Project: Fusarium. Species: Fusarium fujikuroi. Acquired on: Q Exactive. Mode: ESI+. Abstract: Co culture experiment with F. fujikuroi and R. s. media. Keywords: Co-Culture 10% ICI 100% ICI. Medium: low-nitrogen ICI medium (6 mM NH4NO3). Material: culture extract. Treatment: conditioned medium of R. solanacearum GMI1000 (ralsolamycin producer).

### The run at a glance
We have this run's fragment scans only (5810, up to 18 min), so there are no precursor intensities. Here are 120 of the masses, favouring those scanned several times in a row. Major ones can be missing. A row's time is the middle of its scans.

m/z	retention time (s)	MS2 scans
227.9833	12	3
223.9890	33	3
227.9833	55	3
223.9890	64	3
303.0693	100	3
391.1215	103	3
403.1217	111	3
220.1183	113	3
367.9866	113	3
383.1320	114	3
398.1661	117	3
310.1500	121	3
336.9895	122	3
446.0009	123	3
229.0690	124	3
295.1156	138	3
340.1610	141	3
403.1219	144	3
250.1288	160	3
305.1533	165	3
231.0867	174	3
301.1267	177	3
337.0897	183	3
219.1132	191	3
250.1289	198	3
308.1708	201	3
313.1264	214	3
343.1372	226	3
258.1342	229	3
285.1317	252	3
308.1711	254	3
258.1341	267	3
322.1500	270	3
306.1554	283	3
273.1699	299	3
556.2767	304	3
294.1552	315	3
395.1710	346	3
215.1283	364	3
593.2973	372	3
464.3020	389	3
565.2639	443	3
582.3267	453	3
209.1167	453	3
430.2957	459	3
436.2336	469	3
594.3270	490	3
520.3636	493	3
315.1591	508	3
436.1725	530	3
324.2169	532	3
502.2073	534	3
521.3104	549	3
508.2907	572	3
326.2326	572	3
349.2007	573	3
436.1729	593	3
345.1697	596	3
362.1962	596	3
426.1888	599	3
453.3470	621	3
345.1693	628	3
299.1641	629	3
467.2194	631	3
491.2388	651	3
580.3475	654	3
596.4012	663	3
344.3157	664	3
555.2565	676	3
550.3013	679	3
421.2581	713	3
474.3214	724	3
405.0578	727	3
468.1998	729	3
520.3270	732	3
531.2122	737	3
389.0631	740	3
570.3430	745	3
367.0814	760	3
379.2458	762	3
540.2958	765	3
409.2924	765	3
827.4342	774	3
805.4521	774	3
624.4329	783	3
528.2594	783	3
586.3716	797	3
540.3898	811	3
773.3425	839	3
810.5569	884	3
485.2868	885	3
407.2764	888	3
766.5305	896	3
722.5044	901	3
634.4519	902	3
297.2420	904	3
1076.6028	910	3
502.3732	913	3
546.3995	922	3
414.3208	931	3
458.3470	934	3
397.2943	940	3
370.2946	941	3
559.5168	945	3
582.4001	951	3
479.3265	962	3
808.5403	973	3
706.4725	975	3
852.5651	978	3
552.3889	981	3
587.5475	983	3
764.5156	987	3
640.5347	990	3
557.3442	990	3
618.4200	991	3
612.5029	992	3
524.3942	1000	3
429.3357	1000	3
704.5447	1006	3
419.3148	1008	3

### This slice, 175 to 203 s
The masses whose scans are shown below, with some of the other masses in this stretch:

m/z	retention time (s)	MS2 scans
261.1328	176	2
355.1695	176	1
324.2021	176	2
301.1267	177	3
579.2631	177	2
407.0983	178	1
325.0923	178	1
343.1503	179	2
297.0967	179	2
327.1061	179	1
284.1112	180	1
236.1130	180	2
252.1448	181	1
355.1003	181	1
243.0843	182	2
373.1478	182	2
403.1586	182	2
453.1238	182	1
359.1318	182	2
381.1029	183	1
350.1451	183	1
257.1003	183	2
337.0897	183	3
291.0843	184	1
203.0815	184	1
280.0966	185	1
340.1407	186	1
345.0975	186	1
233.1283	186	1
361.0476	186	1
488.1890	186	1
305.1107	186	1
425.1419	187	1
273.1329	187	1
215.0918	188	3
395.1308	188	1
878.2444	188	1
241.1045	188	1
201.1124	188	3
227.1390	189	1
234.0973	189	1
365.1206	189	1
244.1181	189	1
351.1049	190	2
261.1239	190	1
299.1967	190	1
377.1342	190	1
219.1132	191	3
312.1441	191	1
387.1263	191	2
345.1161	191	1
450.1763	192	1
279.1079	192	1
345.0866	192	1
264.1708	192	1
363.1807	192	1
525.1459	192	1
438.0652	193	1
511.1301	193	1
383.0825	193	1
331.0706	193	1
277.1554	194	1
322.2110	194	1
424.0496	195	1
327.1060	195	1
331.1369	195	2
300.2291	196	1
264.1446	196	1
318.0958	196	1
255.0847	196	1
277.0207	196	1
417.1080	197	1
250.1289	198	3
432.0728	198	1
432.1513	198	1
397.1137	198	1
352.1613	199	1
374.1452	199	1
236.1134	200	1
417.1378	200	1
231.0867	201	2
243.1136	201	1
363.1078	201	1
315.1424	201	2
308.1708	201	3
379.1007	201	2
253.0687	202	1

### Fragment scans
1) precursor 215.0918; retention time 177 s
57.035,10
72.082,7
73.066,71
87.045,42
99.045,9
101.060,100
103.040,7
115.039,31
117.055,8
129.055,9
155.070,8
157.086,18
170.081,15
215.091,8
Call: Best ion formula, uncertain: C10H15O5+. May be an in-source fragment.
Peaks: 57.035 C3H5O+ loss of C7H10O4 | 73.066 C4H9O+ loss of C6H6O4 | 87.045 C4H7O2+ loss of C6H8O3 | 99.045 C5H7O2+ loss of C5H8O3 | 101.060 C5H9O2+ loss of C5H6O3 | 103.040 C4H7O3+ loss of C6H8O2 | 115.039 C5H7O3+ loss of C5H8O2 | 117.055 C5H9O3+ loss of C5H6O2 | 129.055 C6H9O3+ loss of C4H6O2 | 155.070 C8H11O3+ loss of C2H4O2 | 157.086 C8H13O3+ loss of C2H2O2 | 215.091 C10H15O5+ precursor

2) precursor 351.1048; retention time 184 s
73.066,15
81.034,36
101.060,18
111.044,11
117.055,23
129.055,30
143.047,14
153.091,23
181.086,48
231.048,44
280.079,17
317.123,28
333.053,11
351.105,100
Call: Likely formula C15H20O8 ([M+Na]+, ion C15H20NaO8+).
Peaks: 73.066 C4H9O+ | 81.034 C5H5O+ | 101.060 C5H9O2+ | 111.044 C6H7O2+ | 117.055 C5H9O3+ | 129.055 C6H9O3+ | 143.047 C8H8NaO+ | 153.091 C9H13O2+ loss of C6H7NaO6 | 181.086 C10H13O3+ loss of C5H7NaO5 | 231.048 C7H12NaO7+ loss of C8H8O | 351.105 C15H20NaO8+ precursor

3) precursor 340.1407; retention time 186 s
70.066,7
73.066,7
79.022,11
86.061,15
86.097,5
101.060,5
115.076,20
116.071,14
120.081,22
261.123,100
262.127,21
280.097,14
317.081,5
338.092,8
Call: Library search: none. Ranked ion formulas (unconfirmed): C17H26NO2S2+ 0.35. Fragments with one fitting formula: 120.081 C8H10N+, 116.071 C5H10NO2+, 115.076 C6H11O2+, 101.060 C5H9O2+, 86.061 C4H8NO+, 73.066 C4H9O+, 70.066 C4H8N+. Possible markers: 120.081 (phenylalanine immonium).

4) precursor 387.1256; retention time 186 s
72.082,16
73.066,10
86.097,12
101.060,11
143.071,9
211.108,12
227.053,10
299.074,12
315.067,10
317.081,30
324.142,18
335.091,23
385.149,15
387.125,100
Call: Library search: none. No formula scored well. Fragments with one fitting formula: 143.071 C7H11O3+, 101.060 C5H9O2+, 86.097 C5H12N+, 73.066 C4H9O+, 72.082 C4H10N+. Possible markers: 86.097 (leucine or isoleucine immonium).

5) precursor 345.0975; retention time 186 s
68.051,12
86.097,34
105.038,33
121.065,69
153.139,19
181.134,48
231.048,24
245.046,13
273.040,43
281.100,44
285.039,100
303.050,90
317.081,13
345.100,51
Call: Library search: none. No formula scored well. Fragments with one fitting formula: 153.139 C9H17N2+, 86.097 C5H12N+, 68.051 C4H6N+. Possible markers: 86.097 (leucine or isoleucine immonium).

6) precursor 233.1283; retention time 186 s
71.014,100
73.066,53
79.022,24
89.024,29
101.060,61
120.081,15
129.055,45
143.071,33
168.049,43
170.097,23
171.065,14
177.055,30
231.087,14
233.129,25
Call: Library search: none. Ranked ion formulas (unconfirmed): C13H17N2O2+ 0.24. Fragments with one fitting formula: 170.097 C12H12N+, 120.081 C8H10N+, 101.060 C5H9O2+, 73.066 C4H9O+, 71.014 C3H3O2+.

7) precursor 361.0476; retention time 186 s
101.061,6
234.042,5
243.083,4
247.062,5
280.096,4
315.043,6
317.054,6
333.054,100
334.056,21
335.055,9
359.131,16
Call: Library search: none. No formula scored well. Precursor loses CO to 333.054. Fragments with one fitting formula: 101.061 C5H9O2+.

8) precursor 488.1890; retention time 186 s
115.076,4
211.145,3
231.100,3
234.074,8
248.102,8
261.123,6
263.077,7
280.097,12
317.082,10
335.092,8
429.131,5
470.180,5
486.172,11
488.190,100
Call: Likely formula C23H31NO9 ([M+Na]+, ion C23H31NNaO9+). This scan alone may not settle the call.
Peaks: 115.076 C6H11O2+ | 231.100 C12H16NaO3+ | 234.074 C10H13NNaO4+ | 248.102 C12H17NaO4+• | 263.077 C10H15O8+ | 280.097 C15H15NNaO3+ | 317.082 C20H13O4+ | 335.092 C20H15O5+ | 470.180 C23H29NNaO8+ loss of H2O | 488.190 C23H31NNaO9+ precursor

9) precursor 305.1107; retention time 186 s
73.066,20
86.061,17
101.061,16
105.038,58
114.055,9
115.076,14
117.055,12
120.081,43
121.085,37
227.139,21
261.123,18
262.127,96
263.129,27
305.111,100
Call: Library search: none. No formula scored well. Fragments with one fitting formula: 120.081 C8H10N+, 117.055 C5H9O3+, 115.076 C6H11O2+, 114.055 C5H8NO2+, 101.061 C5H9O2+, 86.061 C4H8NO+, 73.066 C4H9O+. Possible markers: 120.081 (phenylalanine immonium).

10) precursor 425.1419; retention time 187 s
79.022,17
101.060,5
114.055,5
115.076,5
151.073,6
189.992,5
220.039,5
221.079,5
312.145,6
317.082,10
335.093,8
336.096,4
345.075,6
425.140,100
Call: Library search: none. No formula scored well. Fragments with one fitting formula: 114.055 C5H8NO2+, 101.060 C5H9O2+.

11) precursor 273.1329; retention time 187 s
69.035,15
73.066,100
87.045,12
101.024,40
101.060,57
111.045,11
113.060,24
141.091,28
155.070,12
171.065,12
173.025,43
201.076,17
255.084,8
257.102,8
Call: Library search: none. No formula scored well. Precursor loses C5H8O4 to 141.091. Fragments with one fitting formula: 113.060 C6H9O2+, 111.045 C6H7O2+, 101.060 C5H9O2+, 101.024 C4H5O3+, 87.045 C4H7O2+, 73.066 C4H9O+, 69.035 C4H5O+.

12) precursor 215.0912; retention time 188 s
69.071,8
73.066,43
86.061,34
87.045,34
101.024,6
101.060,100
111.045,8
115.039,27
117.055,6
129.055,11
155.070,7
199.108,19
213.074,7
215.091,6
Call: Best ion formula, uncertain: C10H15O5+. This scan alone may not settle the call.
Peaks: 69.071 C5H9+ loss of C5H6O5 | 73.066 C4H9O+ loss of C6H6O4 | 87.045 C4H7O2+ loss of C6H8O3 | 101.024 C4H5O3+ loss of C6H10O2 | 101.060 C5H9O2+ loss of C5H6O3 | 111.045 C6H7O2+ loss of C4H8O3 | 115.039 C5H7O3+ loss of C5H8O2 | 117.055 C5H9O3+ loss of C5H6O2 | 129.055 C6H9O3+ loss of C4H6O2 | 155.070 C8H11O3+ loss of C2H4O2 | 215.091 C10H15O5+ precursor

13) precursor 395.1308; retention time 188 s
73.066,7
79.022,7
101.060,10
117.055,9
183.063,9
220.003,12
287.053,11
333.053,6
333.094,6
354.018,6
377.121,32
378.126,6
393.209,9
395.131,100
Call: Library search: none. No formula scored well. Precursor loses H2O to 377.121. Fragments with one fitting formula: 117.055 C5H9O3+, 101.060 C5H9O2+, 73.066 C4H9O+.

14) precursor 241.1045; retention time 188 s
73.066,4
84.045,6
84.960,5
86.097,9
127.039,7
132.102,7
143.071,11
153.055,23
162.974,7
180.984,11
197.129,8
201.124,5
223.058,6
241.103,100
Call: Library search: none. No formula scored well. Fragments with one fitting formula: 73.066 C4H9O+.

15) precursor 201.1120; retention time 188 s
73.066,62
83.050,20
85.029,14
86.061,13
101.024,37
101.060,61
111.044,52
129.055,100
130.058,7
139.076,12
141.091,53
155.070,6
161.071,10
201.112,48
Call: The ion is C10H17O4+.
Peaks: 73.066 C4H9O+ loss of C6H8O3 | 83.050 C5H7O+ loss of C5H10O3 | 85.029 C4H5O2+ loss of C6H12O2 | 101.024 C4H5O3+ loss of C6H12O | 101.060 C5H9O2+ loss of C5H8O2 | 111.044 C6H7O2+ loss of C4H10O2 | 129.055 C6H9O3+ loss of C4H8O | 139.076 C8H11O2+ loss of C2H6O2 | 141.091 C8H13O2+ loss of C2H4O2 | 155.070 C8H11O3+ loss of C2H6O

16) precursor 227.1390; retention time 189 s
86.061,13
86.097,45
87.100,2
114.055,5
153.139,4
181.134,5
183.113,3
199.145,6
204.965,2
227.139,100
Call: The ion is C11H19N2O3+. Likely class: Carboxylic acids and derivatives.
Peaks: 86.061 C4H8NO+ loss of C7H11NO2 | 86.097 C5H12N+ loss of C6H7NO3 | 114.055 C5H8NO2+ loss of C6H11NO | 153.139 C9H17N2+ loss of C2H2O3 | 181.134 C10H17N2O+ loss of CH2O2 | 183.113 C9H15N2O2+ loss of C2H4O | 199.145 C10H19N2O2+ loss of CO | 227.139 C11H19N2O3+ precursor

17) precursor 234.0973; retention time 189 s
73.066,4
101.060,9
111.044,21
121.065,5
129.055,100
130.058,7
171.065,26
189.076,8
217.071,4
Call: Likely formula C9H12O6 ([M+NH4]+, ion C9H16NO6+).
Peaks: 73.066 C4H9O+ loss of C5H7NO5 | 101.060 C5H9O2+ loss of C4H7NO4 | 111.044 C6H7O2+ loss of C3H9NO4 | 129.055 C6H9O3+ loss of C3H7NO3 | 171.065 C8H11O4+ loss of CH5NO2 | 189.076 C8H13O5+ loss of CH3NO | 217.071 C9H13O6+ loss of NH3

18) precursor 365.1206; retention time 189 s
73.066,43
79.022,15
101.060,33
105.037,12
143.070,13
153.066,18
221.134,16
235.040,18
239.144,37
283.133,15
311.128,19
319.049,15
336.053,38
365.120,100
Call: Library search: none. No formula scored well. Fragments with one fitting formula: 101.060 C5H9O2+, 73.066 C4H9O+.

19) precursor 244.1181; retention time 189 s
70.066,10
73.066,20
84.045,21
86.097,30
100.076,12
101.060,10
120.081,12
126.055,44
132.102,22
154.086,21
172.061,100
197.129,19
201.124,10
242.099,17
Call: Best ion formula, uncertain: C11H18NO5+. This ion alone may not settle the call.
Peaks: 70.066 C4H8N+ loss of C7H10O5 | 73.066 C4H9O+ loss of C7H9NO4 | 84.045 C4H6NO+ loss of C7H12O4 | 86.097 C5H12N+ loss of C6H6O5 | 100.076 C5H10NO+ loss of C6H8O4 | 101.060 C5H9O2+ loss of C6H9NO3 | 120.081 C8H10N+ loss of C3H8O5 | 126.055 C6H8NO2+ loss of C5H10O3 | 132.102 C6H14NO2+ loss of C5H4O3 | 154.086 C8H12NO2+ loss of C3H6O3 | 172.061 C7H10NO4+ loss of C4H8O

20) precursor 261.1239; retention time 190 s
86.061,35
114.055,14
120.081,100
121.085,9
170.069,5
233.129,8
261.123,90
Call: [M+H]+ of C14H16N2O3. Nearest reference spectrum cyclo(Phe-4-Hyp), O=C1NC(Cc2ccccc2)C(=O)N2CC(O)CC12; the fit is partial, so an isomer is as likely. The spectrum does not separate it from cyclo(-L-Phe-D-6-Hyp) (O=C1C(Cc2ccccc2)NC(=O)C2(O)CCCN12). Class: Organic acids and derivatives > Carboxylic acids and derivatives.
Peaks: 114.055 C5H8NO2+ loss of C9H9NO | 120.081 C8H10N+ loss of C6H7NO3 | 233.129 C13H17N2O2+ loss of CO | 261.123 C14H17N2O3+ precursor

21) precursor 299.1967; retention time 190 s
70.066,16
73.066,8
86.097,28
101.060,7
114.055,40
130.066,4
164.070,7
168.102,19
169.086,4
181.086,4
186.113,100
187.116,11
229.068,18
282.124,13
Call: Likely formula C15H26N2O4 ([M+H]+, ion C15H27N2O4+). Likely class: Carboxylic acids and derivatives.
Peaks: 70.066 C4H8N+ | 73.066 C4H9O+ | 86.097 C5H12N+ | 101.060 C5H9O2+ loss of C10H18N2O2 | 114.055 C5H8NO2+ loss of C10H19NO2 | 130.066 C9H8N+ | 164.070 C9H10NO2+ | 168.102 C9H14NO2+ loss of C6H13NO2 | 169.086 C9H13O3+ loss of C6H14N2O | 181.086 C10H13O3+ loss of C5H14N2O | 186.113 C9H16NO3+ loss of C6H11NO

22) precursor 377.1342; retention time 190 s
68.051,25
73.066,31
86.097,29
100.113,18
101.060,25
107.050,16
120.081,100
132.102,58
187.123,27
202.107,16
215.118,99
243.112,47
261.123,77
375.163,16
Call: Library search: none. Ranked ion formulas (unconfirmed): C18H21N2O7+ 0.60. The first would be C18H20N2O7 as [M+H]+. If C18H21N2O7+: assigned product ions: 261.123 C14H17N2O3+, 243.112 C14H15N2O2+, 215.118 C13H15N2O+, 202.107 C9H16NO4+, 187.123 C12H15N2+, 132.102 C6H14NO2+, 120.081 C8H10N+, 107.050 C7H7O+, 101.060 C5H9O2+, 100.113 C6H14N+, 86.097 C5H12N+, 73.066 C4H9O+, 68.051 C4H6N+.

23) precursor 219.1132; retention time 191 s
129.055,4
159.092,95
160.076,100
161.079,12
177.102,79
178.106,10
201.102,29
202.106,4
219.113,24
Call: Likely formula C12H14N2O2 ([M+H]+, ion C12H15N2O2+).
Peaks: 159.092 C10H11N2+ loss of C2H4O2 | 160.076 C10H10NO+ loss of C2H5NO | 177.102 C10H13N2O+ loss of C2H2O | 201.102 C12H13N2O+ loss of H2O | 219.113 C12H15N2O2+ precursor

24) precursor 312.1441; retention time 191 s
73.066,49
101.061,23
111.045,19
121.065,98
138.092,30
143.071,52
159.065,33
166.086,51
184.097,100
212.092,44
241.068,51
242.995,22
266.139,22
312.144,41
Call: Best ion formula, uncertain: C15H22NO6+.
Peaks: 73.066 C4H9O+ | 101.061 C5H9O2+ | 111.045 C6H7O2+ | 138.092 C8H12NO+ loss of C7H10O5 | 143.071 C7H11O3+ loss of C8H11NO3 | 159.065 C7H11O4+ loss of C8H11NO2 | 166.086 C9H12NO2+ loss of C6H10O4 | 184.097 C9H14NO3+ loss of C6H8O3 | 212.092 C10H14NO4+ loss of C5H8O2 | 266.139 C14H20NO4+ loss of CH2O2 | 312.144 C15H22NO6+ precursor

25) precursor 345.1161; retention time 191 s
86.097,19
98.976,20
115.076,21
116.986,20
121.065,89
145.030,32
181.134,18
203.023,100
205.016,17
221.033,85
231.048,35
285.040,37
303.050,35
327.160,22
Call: Reads as metal adduct ion.

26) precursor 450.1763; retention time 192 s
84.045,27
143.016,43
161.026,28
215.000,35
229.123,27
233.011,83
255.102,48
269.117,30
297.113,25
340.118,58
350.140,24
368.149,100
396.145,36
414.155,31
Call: Likely formula C22H27NO9 ([M+H]+, ion C22H28NO9+).
Peaks: 84.045 C4H6NO+ | 229.123 C15H17O2+ | 255.102 C16H15O3+ loss of C6H13NO6 | 269.117 C17H17O3+ loss of C5H11NO6 | 297.113 C18H17O4+ loss of C4H11NO5 | 340.118 C19H18NO5+ | 350.140 C21H20NO4+ | 368.149 C21H22NO5+ | 396.145 C22H22NO6+ loss of 3 H2O | 414.155 C22H24NO7+ loss of 2 H2O

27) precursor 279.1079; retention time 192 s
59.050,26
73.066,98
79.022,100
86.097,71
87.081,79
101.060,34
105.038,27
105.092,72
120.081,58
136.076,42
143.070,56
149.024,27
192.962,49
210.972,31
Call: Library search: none. No formula scored well. Fragments with one fitting formula: 120.081 C8H10N+, 105.092 C5H13O2+, 101.060 C5H9O2+, 87.081 C5H11O+, 86.097 C5H12N+, 73.066 C4H9O+. Possible markers: 120.081 (phenylalanine immonium), 86.097 (leucine or isoleucine immonium).

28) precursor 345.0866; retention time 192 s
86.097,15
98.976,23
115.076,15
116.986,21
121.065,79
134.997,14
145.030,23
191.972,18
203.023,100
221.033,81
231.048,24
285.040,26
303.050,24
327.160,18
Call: Reads as metal adduct ion.

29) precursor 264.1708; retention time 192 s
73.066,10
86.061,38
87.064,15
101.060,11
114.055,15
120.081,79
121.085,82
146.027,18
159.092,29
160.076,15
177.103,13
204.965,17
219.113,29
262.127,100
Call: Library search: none. No formula scored well. Precursor loses C2H7N to 219.113. Fragments with one fitting formula: 159.092 C10H11N2+, 120.081 C8H10N+, 114.055 C5H8NO2+, 101.060 C5H9O2+, 86.061 C4H8NO+, 73.066 C4H9O+. Possible markers: 159.092 (tryptophan immonium), 120.081 (phenylalanine immonium).

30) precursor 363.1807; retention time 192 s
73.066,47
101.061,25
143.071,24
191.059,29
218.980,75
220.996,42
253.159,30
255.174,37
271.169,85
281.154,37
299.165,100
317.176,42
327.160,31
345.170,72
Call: Likely formula C20H26O6 ([M+H]+, ion C20H27O6+).
Peaks: 73.066 C4H9O+ | 101.061 C5H9O2+ | 143.071 C7H11O3+ | 253.159 C18H21O+ loss of C2H6O5 | 255.174 C18H23O+ loss of C2H4O5 | 271.169 C18H23O2+ loss of C2H4O4 | 281.154 C19H21O2+ | 299.165 C19H23O3+ loss of CH2O2 + H2O | 317.176 C19H25O4+ loss of CH2O2 | 327.160 C20H23O4+ loss of 2 H2O | 345.170 C20H25O5+ loss of H2O
Possible structures for C20H26O6 [M+H]+ (probability): Nodosin, C=C1C(=O)C23CC1CC(O)C2C12COC(O)C1C(C)(C)CCC2OC3=O, p=20% | other, p=80%

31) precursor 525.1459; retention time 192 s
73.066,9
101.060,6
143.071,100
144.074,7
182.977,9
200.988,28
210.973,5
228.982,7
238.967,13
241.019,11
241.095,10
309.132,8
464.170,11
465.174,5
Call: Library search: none. No formula scored well. Fragments with one fitting formula: 101.060 C5H9O2+, 73.066 C4H9O+.

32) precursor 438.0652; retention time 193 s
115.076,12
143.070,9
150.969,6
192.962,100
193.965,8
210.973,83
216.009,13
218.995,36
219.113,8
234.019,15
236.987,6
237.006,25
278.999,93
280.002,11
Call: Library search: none. No formula scored well. Fragments with one fitting formula: 115.076 C6H11O2+.

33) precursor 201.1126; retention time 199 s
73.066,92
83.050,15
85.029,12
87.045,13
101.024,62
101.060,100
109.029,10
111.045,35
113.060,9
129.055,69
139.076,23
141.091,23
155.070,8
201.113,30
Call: The ion is C10H17O4+.
Peaks: 73.066 C4H9O+ loss of C6H8O3 | 83.050 C5H7O+ loss of C5H10O3 | 85.029 C4H5O2+ loss of C6H12O2 | 87.045 C4H7O2+ loss of C6H10O2 | 101.024 C4H5O3+ loss of C6H12O | 101.060 C5H9O2+ loss of C5H8O2 | 109.029 C6H5O2+ | 111.045 C6H7O2+ loss of C4H10O2 | 113.060 C6H9O2+ loss of C4H8O2 | 129.055 C6H9O3+ loss of C4H8O | 139.076 C8H11O2+ loss of C2H6O2 | 141.091 C8H13O2+ loss of C2H4O2 | 155.070 C8H11O3+ loss of C2H6O | 201.113 C10H17O4+ precursor

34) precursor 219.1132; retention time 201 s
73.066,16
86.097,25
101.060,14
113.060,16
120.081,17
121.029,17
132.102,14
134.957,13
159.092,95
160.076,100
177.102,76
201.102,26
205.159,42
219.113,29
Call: Likely formula C12H14N2O2 ([M+H]+, ion C12H15N2O2+).
Peaks: 73.066 C4H9O+ loss of C8H6N2O | 101.060 C5H9O2+ loss of C7H6N2 | 113.060 C6H9O2+ loss of C6H6N2 | 120.081 C8H10N+ loss of C4H5NO2 | 121.029 C7H5O2+ loss of C5H10N2 | 159.092 C10H11N2+ loss of C2H4O2 | 160.076 C10H10NO+ loss of C2H5NO | 177.102 C10H13N2O+ loss of C2H2O | 201.102 C12H13N2O+ loss of H2O

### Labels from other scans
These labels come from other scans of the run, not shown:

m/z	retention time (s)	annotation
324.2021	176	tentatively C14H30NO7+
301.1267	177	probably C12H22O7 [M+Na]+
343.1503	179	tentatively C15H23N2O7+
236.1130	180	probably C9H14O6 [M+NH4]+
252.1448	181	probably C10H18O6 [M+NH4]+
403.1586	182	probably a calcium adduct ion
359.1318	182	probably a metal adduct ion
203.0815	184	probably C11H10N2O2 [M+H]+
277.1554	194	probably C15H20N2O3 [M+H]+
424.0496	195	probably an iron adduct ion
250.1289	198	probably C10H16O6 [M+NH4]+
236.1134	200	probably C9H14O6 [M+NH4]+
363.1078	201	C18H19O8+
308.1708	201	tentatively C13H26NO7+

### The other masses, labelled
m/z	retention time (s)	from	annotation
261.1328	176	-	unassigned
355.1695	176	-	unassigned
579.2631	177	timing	probably [2M+Na]+ of the molecule that gives 301.1267 (C12H22O7)
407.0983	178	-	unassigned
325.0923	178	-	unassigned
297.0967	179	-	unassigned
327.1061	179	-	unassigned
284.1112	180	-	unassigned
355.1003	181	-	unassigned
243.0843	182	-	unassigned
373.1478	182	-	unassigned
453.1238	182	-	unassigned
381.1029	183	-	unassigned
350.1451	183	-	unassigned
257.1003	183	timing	probably [M+Na]+ of the molecule that gives 252.1448 (C10H18O6)
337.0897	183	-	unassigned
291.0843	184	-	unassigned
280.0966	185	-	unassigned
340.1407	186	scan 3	unassigned
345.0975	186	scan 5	unassigned
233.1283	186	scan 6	unassigned
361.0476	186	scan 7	unassigned
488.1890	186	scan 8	probably C23H31NO9 [M+Na]+
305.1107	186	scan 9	unassigned
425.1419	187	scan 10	unassigned
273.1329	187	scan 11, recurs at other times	unassigned (perhaps background, or a peak's tail)
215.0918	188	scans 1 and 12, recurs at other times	tentatively C10H15O5+ (perhaps background, or a peak's tail)
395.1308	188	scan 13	unassigned
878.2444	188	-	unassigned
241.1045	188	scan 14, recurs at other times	unassigned (perhaps background, or a peak's tail)
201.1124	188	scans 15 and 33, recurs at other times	C10H17O4+ (perhaps background, or a peak's tail)
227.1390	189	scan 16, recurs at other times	C11H19N2O3+ (perhaps background, or a peak's tail)
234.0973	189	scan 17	probably C9H12O6 [M+NH4]+
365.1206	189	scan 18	unassigned
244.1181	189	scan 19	tentatively C11H18NO5+
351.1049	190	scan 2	probably C15H20O8 [M+Na]+
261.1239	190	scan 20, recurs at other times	tentatively cyclo(Phe-4-Hyp) or an isomer, C14H16N2O3 [M+H]+ (perhaps background, or a peak's tail)
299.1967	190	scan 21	probably C15H26N2O4 [M+H]+
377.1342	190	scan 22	unassigned
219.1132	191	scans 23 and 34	probably C12H14N2O2 [M+H]+
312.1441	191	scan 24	tentatively C15H22NO6+
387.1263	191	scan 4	unassigned
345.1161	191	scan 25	probably a metal adduct ion
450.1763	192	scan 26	probably C22H27NO9 [M+H]+
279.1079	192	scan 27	unassigned
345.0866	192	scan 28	probably a metal adduct ion
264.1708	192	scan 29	unassigned
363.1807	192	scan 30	probably C20H26O6 [M+H]+
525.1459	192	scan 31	unassigned
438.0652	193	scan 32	unassigned
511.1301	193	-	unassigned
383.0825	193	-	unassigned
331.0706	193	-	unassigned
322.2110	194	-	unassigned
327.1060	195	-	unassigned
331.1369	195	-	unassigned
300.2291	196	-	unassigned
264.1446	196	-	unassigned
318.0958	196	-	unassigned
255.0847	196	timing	probably [M+Na]+ of the molecule that gives 250.1289 (C10H16O6)
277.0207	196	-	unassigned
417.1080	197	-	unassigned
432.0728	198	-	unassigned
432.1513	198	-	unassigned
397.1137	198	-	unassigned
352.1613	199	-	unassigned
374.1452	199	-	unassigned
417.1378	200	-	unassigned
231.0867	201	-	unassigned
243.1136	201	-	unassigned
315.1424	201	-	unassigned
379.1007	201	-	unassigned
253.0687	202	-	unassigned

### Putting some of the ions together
- At 177 s, 2 masses probably come from one molecule, C12H22O7: 301.1267 [M+Na]+ and 579.2631 [2M+Na]+.
- At 181 s, 2 masses probably come from one molecule, C10H18O6: 252.1448 [M+NH4]+ and 257.1003 [M+Na]+.
- At 198 s, 2 masses probably come from one molecule, C10H16O6: 250.1289 [M+NH4]+ and 255.0847 [M+Na]+.